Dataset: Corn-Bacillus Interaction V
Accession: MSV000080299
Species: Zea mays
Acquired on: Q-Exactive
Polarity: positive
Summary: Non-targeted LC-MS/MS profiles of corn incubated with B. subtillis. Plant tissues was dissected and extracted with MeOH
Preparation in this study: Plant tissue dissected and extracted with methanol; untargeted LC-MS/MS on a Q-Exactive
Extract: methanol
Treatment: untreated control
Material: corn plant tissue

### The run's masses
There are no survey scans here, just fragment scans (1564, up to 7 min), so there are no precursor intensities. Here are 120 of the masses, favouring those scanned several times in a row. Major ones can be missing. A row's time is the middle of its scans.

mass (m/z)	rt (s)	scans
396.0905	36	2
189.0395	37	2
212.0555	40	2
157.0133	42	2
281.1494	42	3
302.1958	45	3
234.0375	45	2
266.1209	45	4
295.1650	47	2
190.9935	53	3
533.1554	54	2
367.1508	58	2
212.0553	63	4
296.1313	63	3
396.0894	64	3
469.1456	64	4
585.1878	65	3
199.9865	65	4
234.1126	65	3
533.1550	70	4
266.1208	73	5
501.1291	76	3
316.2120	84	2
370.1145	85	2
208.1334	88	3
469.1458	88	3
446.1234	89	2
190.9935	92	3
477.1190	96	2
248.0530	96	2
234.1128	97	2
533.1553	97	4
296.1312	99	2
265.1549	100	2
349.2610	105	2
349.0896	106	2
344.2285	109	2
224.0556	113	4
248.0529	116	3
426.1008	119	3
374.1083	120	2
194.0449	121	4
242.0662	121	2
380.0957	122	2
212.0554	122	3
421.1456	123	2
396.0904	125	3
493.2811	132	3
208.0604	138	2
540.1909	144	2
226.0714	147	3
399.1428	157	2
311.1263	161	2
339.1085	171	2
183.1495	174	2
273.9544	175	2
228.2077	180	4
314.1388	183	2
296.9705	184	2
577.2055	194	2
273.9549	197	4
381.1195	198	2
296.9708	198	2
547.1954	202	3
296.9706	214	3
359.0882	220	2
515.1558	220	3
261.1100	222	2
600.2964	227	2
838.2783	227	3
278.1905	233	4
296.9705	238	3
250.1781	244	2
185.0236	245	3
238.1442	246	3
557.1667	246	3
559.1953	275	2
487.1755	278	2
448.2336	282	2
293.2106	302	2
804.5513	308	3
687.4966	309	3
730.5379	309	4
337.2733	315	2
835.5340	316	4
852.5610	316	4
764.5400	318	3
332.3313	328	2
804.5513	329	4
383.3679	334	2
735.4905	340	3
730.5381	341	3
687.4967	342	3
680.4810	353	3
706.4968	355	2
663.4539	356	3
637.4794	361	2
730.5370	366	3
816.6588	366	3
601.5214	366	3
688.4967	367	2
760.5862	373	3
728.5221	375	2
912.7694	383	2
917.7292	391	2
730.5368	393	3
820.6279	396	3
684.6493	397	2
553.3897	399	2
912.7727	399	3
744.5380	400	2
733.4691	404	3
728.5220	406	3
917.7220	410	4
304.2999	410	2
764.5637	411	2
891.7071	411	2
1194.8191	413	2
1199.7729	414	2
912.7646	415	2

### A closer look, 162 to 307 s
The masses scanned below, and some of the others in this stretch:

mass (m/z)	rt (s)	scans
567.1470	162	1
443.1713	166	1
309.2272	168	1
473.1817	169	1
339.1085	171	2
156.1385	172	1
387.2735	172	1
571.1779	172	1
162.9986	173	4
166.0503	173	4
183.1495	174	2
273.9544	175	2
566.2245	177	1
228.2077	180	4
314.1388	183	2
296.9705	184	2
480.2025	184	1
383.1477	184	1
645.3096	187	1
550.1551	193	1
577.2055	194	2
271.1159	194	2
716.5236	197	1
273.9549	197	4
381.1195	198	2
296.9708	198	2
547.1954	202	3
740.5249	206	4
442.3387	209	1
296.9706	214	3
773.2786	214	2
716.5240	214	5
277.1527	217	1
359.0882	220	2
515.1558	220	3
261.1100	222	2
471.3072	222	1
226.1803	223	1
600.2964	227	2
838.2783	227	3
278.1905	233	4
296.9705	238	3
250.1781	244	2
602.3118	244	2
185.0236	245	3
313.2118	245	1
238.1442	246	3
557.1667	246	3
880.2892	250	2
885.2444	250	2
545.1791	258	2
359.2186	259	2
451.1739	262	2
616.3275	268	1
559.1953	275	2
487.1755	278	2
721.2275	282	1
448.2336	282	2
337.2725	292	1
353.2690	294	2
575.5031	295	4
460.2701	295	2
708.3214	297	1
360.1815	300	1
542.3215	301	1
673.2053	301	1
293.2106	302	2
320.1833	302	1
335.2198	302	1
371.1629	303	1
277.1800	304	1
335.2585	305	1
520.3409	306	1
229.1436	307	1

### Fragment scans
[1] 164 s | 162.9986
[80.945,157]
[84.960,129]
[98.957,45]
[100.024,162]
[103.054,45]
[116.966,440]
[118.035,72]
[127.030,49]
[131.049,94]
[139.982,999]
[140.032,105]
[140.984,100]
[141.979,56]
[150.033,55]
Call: Reads as inorganic or metal-containing ion. Estimated probability 0.80.

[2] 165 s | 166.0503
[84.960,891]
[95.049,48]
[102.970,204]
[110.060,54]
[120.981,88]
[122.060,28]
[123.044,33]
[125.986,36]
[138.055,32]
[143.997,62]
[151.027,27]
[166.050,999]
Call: Reads as calcium adduct ion (CaC2H12N3O3+). Estimated probability 0.59.

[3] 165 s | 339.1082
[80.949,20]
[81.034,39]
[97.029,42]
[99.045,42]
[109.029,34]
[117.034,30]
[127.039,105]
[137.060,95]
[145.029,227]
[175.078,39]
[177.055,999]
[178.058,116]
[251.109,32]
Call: Tentatively HY-N2723, COc1cc(C=CC(=O)OCC2OC(O)C(O)C(O)C2O)ccc1O or a related isomer (C16H20O9, [M+H-H2O]+). Estimated probability 0.50. Likely class: Cinnamic acids and derivatives.
Peaks:
  m/z 177.055 C10H9O3+ loss of C6H10O5
  m/z 145.029 C9H5O2+ loss of C7H14O6
  m/z 137.060 C8H9O2+
  m/z 127.039 C6H7O3+
  m/z 97.029 C5H5O2+
Possible structures for C16H20O9 [M+H-H2O]+ (probability):
  HY-N2723, COc1cc(C=CC(=O)OCC2OC(O)C(O)C(O)C2O)ccc1O, p=0.19
  Feruloyl Hexoside, COc1cc(C=CC(=O)OC2OC(CO)C(O)C(O)C2O)ccc1O, p=0.14
  other, p=0.67

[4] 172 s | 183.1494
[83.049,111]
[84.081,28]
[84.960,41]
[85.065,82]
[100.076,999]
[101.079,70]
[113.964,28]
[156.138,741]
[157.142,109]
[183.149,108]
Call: Likely formula C10H18N2O ([M+H]+, ion C10H19N2O+). Estimated probability 0.98.
Peaks:
  m/z 183.149 C10H19N2O+ (precursor)
  m/z 156.138 C9H18NO+ loss of HCN
  m/z 100.076 C5H10NO+ loss of C5H9N
  m/z 85.065 C5H9O+ loss of C5H10N2
  m/z 83.049 C5H7O+ loss of C5H12N2

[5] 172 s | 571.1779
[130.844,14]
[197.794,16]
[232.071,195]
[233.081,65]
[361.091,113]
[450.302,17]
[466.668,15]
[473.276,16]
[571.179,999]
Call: Likely formula C27H32O12 ([M+Na]+, ion C27H32NaO12+). Estimated probability 0.97.
Peaks:
  m/z 571.179 C27H32NaO12+ (precursor)
  m/z 233.081 C13H13O4+
  m/z 232.071 C11H13NaO4+•
Possible structures for C27H32O12 [M+Na]+ (probability):
  COc1cc(C=CC(=O)OCC2OC(Oc3c(OC)cc(C=CCO)cc3OC)C(O)C(O)C2O)ccc1O (in silico), p=0.12
  other, p=0.88

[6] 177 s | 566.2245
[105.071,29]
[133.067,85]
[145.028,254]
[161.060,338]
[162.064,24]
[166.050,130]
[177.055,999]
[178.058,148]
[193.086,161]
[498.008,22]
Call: Appears at about the same time as scan 5, and together they fit one molecule, C27H32O12, as [M+Na]+ there and [M+NH4]+ here. So this ion is probably C27H36NO12+.
Peaks:
  m/z 193.086 C11H13O3+
  m/z 177.055 C10H9O3+
  m/z 166.050 C8H8NO3+
  m/z 161.060 C10H9O2+
  m/z 145.028 C9H5O2+

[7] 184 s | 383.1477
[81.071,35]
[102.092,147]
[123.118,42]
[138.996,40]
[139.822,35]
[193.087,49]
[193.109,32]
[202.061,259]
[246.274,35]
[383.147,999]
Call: Best ion formula, uncertain: C20H24NaO6+.

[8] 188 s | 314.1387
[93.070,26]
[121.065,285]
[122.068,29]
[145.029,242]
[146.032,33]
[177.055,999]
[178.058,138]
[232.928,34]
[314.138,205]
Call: Putatively feruloyltyramine (C18H19NO4, [M+H]+): COc1cc(C=CC(O)=NCCc2ccc(O)cc2)ccc1O.
Peaks:
  m/z 314.138 C18H20NO4+ (precursor)
  m/z 177.055 C10H9O3+ loss of C8H11NO
  m/z 145.029 C9H5O2+ loss of C9H15NO2
  m/z 121.065 C8H9O+ loss of C10H11NO3
  m/z 93.070 C7H9+

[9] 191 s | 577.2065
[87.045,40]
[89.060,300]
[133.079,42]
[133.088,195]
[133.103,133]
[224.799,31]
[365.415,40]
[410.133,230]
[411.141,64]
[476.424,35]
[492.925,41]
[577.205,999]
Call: By mass alone: 89.060 C4H9O2+, 87.045 C4H7O2+. Possible markers: 89.060 (polyethylene glycol unit). Formula: undetermined. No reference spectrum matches.

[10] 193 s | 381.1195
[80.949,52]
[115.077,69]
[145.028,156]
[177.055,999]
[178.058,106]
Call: The ion is C18H21O9+. Estimated probability 0.96.
Peaks:
  m/z 177.055 C10H9O3+
  m/z 145.028 C9H5O2+

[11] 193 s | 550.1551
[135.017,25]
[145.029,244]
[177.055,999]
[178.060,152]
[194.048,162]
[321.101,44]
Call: The ion is C25H28NO13+. Estimated probability 0.99.
Peaks:
  m/z 177.055 C10H9O3+
  m/z 145.029 C9H5O2+

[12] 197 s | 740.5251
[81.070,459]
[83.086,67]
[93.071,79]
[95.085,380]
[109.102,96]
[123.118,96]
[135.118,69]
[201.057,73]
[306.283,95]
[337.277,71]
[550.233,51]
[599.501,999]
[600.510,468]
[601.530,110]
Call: [M+H]+ of PE 36:4, C41H74NO8P (rule-based lipid annotation). Sum composition; the individual chains are not resolved.
Peaks:
  m/z 600.510 C35H71NO4P+ loss of C6H4O4
  m/z 599.501 C39H67O4+ loss of C2H8NO4P
  m/z 123.118 C9H15+
  m/z 109.102 C8H13+
  m/z 95.085 C7H11+
  m/z 93.071 C7H9+
  m/z 83.086 C6H11+
  m/z 81.070 C6H9+

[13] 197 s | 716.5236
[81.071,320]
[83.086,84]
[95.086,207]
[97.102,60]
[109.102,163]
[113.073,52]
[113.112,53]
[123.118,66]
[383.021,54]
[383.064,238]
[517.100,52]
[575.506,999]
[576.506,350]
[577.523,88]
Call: PE 34:2, C39H74NO8P, [M+H]+; phosphatidylethanolamine by its class-specific fragments. Only the total of carbons and double bonds is known.
Peaks:
  m/z 575.506 C37H67O4+ loss of C2H8NO4P
  m/z 109.102 C8H13+
  m/z 97.102 C7H13+
  m/z 95.086 C7H11+
  m/z 83.086 C6H11+

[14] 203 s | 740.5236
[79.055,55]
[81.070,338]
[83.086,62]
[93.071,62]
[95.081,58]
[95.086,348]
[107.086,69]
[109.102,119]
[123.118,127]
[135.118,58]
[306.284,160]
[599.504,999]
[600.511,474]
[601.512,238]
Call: Level 3: PE 36:4 | C41H74NO8P | [M+H]+.
Peaks:
  m/z 600.511 C35H71NO4P+ loss of C6H4O4
  m/z 599.504 C39H67O4+ loss of C2H8NO4P
  m/z 109.102 C8H13+
  m/z 107.086 C8H11+
  m/z 95.086 C7H11+
  m/z 93.071 C7H9+
  m/z 83.086 C6H11+
  m/z 81.070 C6H9+
  m/z 79.055 C6H7+

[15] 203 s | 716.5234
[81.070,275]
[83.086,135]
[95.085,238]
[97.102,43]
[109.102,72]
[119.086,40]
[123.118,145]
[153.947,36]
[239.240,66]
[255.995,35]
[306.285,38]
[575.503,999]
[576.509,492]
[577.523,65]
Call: Level 3: PE 34:2 | C39H74NO8P | [M+H]+.
Peaks:
  m/z 575.503 C37H67O4+ loss of C2H8NO4P
  m/z 119.086 C9H11+
  m/z 109.102 C8H13+
  m/z 95.085 C7H11+
  m/z 83.086 C6H11+
  m/z 81.070 C6H9+

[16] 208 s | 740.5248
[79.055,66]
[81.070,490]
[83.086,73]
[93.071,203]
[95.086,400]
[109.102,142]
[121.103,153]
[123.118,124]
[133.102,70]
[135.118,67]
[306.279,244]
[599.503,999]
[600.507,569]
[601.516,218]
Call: Level 3: PE 36:4 | C41H74NO8P | [M+H]+.
Peaks:
  m/z 599.503 C39H67O4+ loss of C2H8NO4P
  m/z 306.279 C20H36NO+
  m/z 95.086 C7H11+
  m/z 93.071 C7H9+
  m/z 83.086 C6H11+
  m/z 81.070 C6H9+
  m/z 79.055 C6H7+

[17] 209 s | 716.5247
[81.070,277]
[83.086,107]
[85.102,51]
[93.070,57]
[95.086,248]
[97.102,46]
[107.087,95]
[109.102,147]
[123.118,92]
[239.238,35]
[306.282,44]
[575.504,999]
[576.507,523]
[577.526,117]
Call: phosphatidylethanolamine; PE 34:2; C39H74NO8P; [M+H]+.
Peaks:
  m/z 575.504 C37H67O4+ loss of C2H8NO4P
  m/z 97.102 C7H13+
  m/z 95.086 C7H11+
  m/z 93.070 C7H9+
  m/z 85.102 C6H13+
  m/z 83.086 C6H11+
  m/z 81.070 C6H9+

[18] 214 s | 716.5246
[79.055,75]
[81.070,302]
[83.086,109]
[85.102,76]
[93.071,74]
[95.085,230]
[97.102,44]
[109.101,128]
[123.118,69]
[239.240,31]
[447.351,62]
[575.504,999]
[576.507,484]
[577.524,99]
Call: PE 34:2, C39H74NO8P, [M+H]+; phosphatidylethanolamine by its class-specific fragments. Only the total of carbons and double bonds is known.
Peaks:
  m/z 575.504 C37H67O4+ loss of C2H8NO4P
  m/z 109.101 C8H13+
  m/z 97.102 C7H13+
  m/z 95.085 C7H11+
  m/z 93.071 C7H9+
  m/z 85.102 C6H13+
  m/z 83.086 C6H11+
  m/z 81.070 C6H9+
  m/z 79.055 C6H7+

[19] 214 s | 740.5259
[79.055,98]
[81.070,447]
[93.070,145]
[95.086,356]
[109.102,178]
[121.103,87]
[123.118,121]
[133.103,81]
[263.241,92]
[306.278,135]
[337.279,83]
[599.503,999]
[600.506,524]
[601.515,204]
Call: Lipid: PE 36:4 (C41H74NO8P, [M+H]+). Sum composition; the individual chains are not resolved.
Peaks:
  m/z 599.503 C39H67O4+ loss of C2H8NO4P
  m/z 306.278 C20H36NO+
  m/z 95.086 C7H11+
  m/z 93.070 C7H9+
  m/z 81.070 C6H9+
  m/z 79.055 C6H7+

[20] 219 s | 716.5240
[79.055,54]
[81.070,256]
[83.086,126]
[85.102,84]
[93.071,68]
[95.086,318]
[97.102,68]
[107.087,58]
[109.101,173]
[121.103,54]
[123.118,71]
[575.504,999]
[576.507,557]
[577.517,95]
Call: Lipid: PE 34:2 (C39H74NO8P, [M+H]+).
Peaks:
  m/z 577.517 C37H69O4+ loss of C2H6NO4P
  m/z 575.504 C37H67O4+ loss of C2H8NO4P
  m/z 109.101 C8H13+
  m/z 97.102 C7H13+
  m/z 95.086 C7H11+
  m/z 93.071 C7H9+
  m/z 85.102 C6H13+
  m/z 83.086 C6H11+
  m/z 81.070 C6H9+
  m/z 79.055 C6H7+

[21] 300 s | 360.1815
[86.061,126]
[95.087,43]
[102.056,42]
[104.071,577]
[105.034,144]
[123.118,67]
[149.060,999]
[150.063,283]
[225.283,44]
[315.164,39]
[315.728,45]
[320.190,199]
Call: Best ion formula, uncertain: C20H26NO5+. A better scan would help confirm this. Estimated probability 0.79.
Peaks:
  m/z 149.060 C9H9O2+
  m/z 105.034 C7H5O+
  m/z 104.071 C4H10NO2+
  m/z 102.056 C4H8NO2+
  m/z 95.087 C7H11+
  m/z 86.061 C4H8NO+

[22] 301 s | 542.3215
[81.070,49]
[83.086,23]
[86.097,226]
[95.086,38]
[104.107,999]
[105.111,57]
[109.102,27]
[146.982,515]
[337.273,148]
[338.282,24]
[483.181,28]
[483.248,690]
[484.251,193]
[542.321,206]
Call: Likely formula C26H50NO7P ([M+Na]+, ion C26H50NNaO7P+). Estimated probability 0.97. Likely class: Glycerophospholipids.
Peaks:
  m/z 542.321 C26H50NNaO7P+ (precursor)
  m/z 483.248 C23H41NaO7P+ loss of C3H9N
  m/z 337.273 C21H37O3+
  m/z 146.982 C2H5NaO4P+
  m/z 104.107 C5H14NO+
  m/z 86.097 C5H12N+
  m/z 81.070 C6H9+

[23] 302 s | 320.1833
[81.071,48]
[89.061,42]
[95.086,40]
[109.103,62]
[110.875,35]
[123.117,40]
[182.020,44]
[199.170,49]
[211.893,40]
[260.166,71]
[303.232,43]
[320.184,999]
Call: Tentatively 3-oxo-C12 homoserine lactone, CCCCCCCCCC(=O)CC(=O)NC1CCOC1=O (C16H27NO4, [M+Na]+). Estimated probability 0.53.
Peaks:
  m/z 320.184 C16H27NNaO4+ (precursor)
  m/z 260.166 C16H22NO2+
  m/z 199.170 C12H23O2+ loss of C4H4NNaO2
  m/z 123.117 C9H15+ loss of C7H12NNaO4
  m/z 95.086 C7H11+
  m/z 81.071 C6H9+
Possible structures for C16H27NO4 [M+Na]+ (probability):
  3-oxo-C12 homoserine lactone, CCCCCCCCCC(=O)CC(=O)NC1CCOC1=O, p=0.53
  penicillenol A2, CCCCCCC(C)C(O)=C1C(=O)C(C(C)O)N(C)C1=O, p=0.04
  other, p=0.43

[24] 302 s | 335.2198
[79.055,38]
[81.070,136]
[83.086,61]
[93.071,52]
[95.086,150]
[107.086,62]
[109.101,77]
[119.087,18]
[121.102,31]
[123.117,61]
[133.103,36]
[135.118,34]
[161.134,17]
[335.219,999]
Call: Likely formula C18H32O4 ([M+Na]+, ion C18H32NaO4+). Estimated probability 0.89.
Peaks:
  m/z 335.219 C18H32NaO4+ (precursor)
  m/z 123.117 C9H15+
  m/z 121.102 C9H13+
  m/z 109.101 C8H13+
  m/z 107.086 C8H11+
  m/z 95.086 C7H11+
  m/z 93.071 C7H9+
  m/z 83.086 C6H11+
  m/z 81.070 C6H9+
  m/z 79.055 C6H7+

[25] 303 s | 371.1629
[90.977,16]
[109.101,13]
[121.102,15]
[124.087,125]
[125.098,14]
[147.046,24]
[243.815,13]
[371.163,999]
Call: By mass alone: 124.087 C6H10N3+, 109.101 C8H13+. Formula: undetermined. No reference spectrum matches.

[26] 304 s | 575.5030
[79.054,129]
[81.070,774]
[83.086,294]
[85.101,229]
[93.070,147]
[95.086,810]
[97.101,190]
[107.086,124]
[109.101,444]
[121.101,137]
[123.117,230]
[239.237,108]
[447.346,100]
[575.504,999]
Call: Best ion formula, uncertain: C37H67O4+. A better scan would help confirm this. Estimated probability 0.79.
Peaks:
  m/z 575.504 C37H67O4+ (precursor)
  m/z 447.346 C28H47O4+ loss of C9H20
  m/z 239.237 C16H31O+
  m/z 123.117 C9H15+
  m/z 121.101 C9H13+
  m/z 109.101 C8H13+
  m/z 107.086 C8H11+
  m/z 97.101 C7H13+
  m/z 95.086 C7H11+
  m/z 93.070 C7H9+
  m/z 85.101 C6H13+
  m/z 83.086 C6H11+
  m/z 81.070 C6H9+
  m/z 79.054 C6H7+

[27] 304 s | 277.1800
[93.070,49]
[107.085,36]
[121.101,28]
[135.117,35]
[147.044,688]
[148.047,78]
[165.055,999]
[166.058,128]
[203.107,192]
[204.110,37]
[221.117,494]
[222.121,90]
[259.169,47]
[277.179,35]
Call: Tentatively 3,5-Di-tert-butyl-4-hydroxycinnamic acid, (E)-, CC(C)(C)c1cc(C=CC(=O)O)cc(C(C)(C)C)c1O (C17H24O3, [M+H]+). Estimated probability 0.69.
Peaks:
  m/z 277.179 C17H25O3+ (precursor)
  m/z 259.169 C17H23O2+ loss of H2O
  m/z 221.117 C13H17O3+ loss of C4H8
  m/z 203.107 C13H15O2+ loss of C4H10O
  m/z 165.055 C9H9O3+ loss of C8H16
  m/z 147.044 C9H7O2+ loss of C8H18O
  m/z 93.070 C7H9+ loss of C10H16O3
Possible structures for C17H24O3 [M+H]+ (probability):
  3,5-Di-tert-butyl-4-hydroxycinnamic acid, (E)-, CC(C)(C)c1cc(C=CC(=O)O)cc(C(C)(C)C)c1O, p=0.69
  6,8-ditert-butyl-2-hydroxy-2,3-dihydrochromen-4-one, CC(C)(C)c1cc2c(c(C(C)(C)C)c1)OC(O)CC2=O, p=0.04
  other, p=0.27

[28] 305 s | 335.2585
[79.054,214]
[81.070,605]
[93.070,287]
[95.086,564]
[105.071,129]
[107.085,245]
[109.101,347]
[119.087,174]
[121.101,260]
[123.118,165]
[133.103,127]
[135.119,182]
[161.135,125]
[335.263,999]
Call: Candidate ion formulas, none certain: C21H35O3+ 0.65. If C21H35O3+: fragment formulas: 121.101 C9H13+, 109.101 C8H13+, 107.085 C8H11+, 105.071 C8H9+, 95.086 C7H11+, 93.070 C7H9+, 81.070 C6H9+, 79.054 C6H7+. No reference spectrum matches.

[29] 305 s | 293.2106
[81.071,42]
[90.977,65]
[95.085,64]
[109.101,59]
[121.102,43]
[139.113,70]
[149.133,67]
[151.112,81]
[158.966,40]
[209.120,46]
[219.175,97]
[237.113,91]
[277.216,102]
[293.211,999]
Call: The ion is C18H29O3+.

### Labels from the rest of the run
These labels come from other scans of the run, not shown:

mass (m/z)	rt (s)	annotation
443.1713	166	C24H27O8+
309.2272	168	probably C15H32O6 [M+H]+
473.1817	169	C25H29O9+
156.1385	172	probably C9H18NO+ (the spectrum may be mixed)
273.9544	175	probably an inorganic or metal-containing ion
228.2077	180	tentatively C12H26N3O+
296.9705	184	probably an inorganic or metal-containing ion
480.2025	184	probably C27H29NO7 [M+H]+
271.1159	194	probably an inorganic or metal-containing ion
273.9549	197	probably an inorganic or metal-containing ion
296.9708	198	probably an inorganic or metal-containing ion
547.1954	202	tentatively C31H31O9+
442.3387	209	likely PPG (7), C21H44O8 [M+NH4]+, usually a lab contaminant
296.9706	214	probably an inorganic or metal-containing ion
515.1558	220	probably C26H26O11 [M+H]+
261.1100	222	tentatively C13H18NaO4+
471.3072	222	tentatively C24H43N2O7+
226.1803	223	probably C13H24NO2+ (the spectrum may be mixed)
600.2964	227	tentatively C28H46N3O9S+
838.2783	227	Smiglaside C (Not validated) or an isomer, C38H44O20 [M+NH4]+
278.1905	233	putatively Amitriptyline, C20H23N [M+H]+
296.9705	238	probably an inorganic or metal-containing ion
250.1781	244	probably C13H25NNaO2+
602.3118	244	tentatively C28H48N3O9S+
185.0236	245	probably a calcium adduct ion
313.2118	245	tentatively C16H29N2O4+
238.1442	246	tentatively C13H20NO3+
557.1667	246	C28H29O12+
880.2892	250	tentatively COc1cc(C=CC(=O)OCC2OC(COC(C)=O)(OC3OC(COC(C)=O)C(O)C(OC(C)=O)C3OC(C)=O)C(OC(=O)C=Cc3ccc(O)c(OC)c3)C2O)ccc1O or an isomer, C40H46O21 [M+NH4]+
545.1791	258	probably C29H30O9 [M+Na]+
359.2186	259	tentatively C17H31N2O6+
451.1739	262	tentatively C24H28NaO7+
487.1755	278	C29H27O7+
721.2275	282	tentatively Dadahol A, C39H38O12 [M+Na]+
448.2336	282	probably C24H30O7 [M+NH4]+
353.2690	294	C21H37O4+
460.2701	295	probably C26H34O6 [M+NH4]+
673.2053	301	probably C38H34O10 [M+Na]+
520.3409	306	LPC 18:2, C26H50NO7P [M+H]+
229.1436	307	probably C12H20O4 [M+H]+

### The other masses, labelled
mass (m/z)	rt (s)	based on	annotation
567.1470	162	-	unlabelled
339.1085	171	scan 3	tentatively HY-N2723 or an isomer, C16H20O9 [M+H-H2O]+
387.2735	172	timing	probably [2M+Na]+ of the molecule that gives 183.1495 (C10H18N2O)
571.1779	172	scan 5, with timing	probably [M+Na]+ of the molecule that gives 566.2245 (C27H32O12)
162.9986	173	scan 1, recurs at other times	probably an inorganic or metal-containing ion (perhaps background, or a peak's tail)
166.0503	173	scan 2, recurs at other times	probably a calcium adduct ion (perhaps background, or a peak's tail)
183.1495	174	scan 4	probably C10H18N2O [M+H]+
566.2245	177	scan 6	probably C27H32O12 [M+NH4]+
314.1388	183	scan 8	putatively feruloyltyramine, C18H19NO4 [M+H]+
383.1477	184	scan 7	tentatively C20H24NaO6+
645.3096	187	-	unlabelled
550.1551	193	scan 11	C25H28NO13+
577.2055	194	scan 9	unlabelled
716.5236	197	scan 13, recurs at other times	PE 34:2, C39H74NO8P [M+H]+ (perhaps background, or a peak's tail)
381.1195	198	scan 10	C18H21O9+
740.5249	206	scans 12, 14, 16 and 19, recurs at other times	PE 36:4, C41H74NO8P [M+H]+ (perhaps background, or a peak's tail)
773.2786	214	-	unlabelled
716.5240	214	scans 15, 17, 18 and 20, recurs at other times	PE 34:2, C39H74NO8P [M+H]+ (perhaps background, or a peak's tail)
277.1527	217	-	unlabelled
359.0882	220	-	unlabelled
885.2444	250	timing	probably [M+Na]+ of the molecule that gives 880.2892 (C40H46O21)
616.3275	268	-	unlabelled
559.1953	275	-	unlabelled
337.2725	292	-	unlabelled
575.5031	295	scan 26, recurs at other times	tentatively C37H67O4+ (perhaps background, or a peak's tail)
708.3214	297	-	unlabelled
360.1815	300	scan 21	tentatively C20H26NO5+
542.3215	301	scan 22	probably C26H50NO7P [M+Na]+
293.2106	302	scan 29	probably C18H29O3+
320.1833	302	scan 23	tentatively 3-oxo-C12 homoserine lactone, C16H27NO4 [M+Na]+
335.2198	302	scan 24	probably C18H32O4 [M+Na]+
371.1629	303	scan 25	unlabelled
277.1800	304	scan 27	tentatively 3,5-Di-tert-butyl-4-hydroxycinnamic acid, (E)-, C17H24O3 [M+H]+, usually a lab contaminant
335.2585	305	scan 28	unlabelled

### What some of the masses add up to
- At 174 s, 2 masses probably come from one molecule, C10H18N2O: 183.1495 [M+H]+ and 387.2735 [2M+Na]+.
- At 177 s, 2 masses probably come from one molecule, C27H32O12: 566.2245 [M+NH4]+ and 571.1779 [M+Na]+.
- At 250 s, 2 masses probably come from one molecule, tentatively COc1cc(C=CC(=O)OCC2OC(COC(C)=O)(OC3OC(COC(C)=O)C(O)C(OC(C)=O)C3OC(C)=O)C(OC(=O)C=Cc3ccc(O)c(OC)c3)C2O)ccc1O or an isomer (C40H46O21): 880.2892 [M+NH4]+ and 885.2444 [M+Na]+.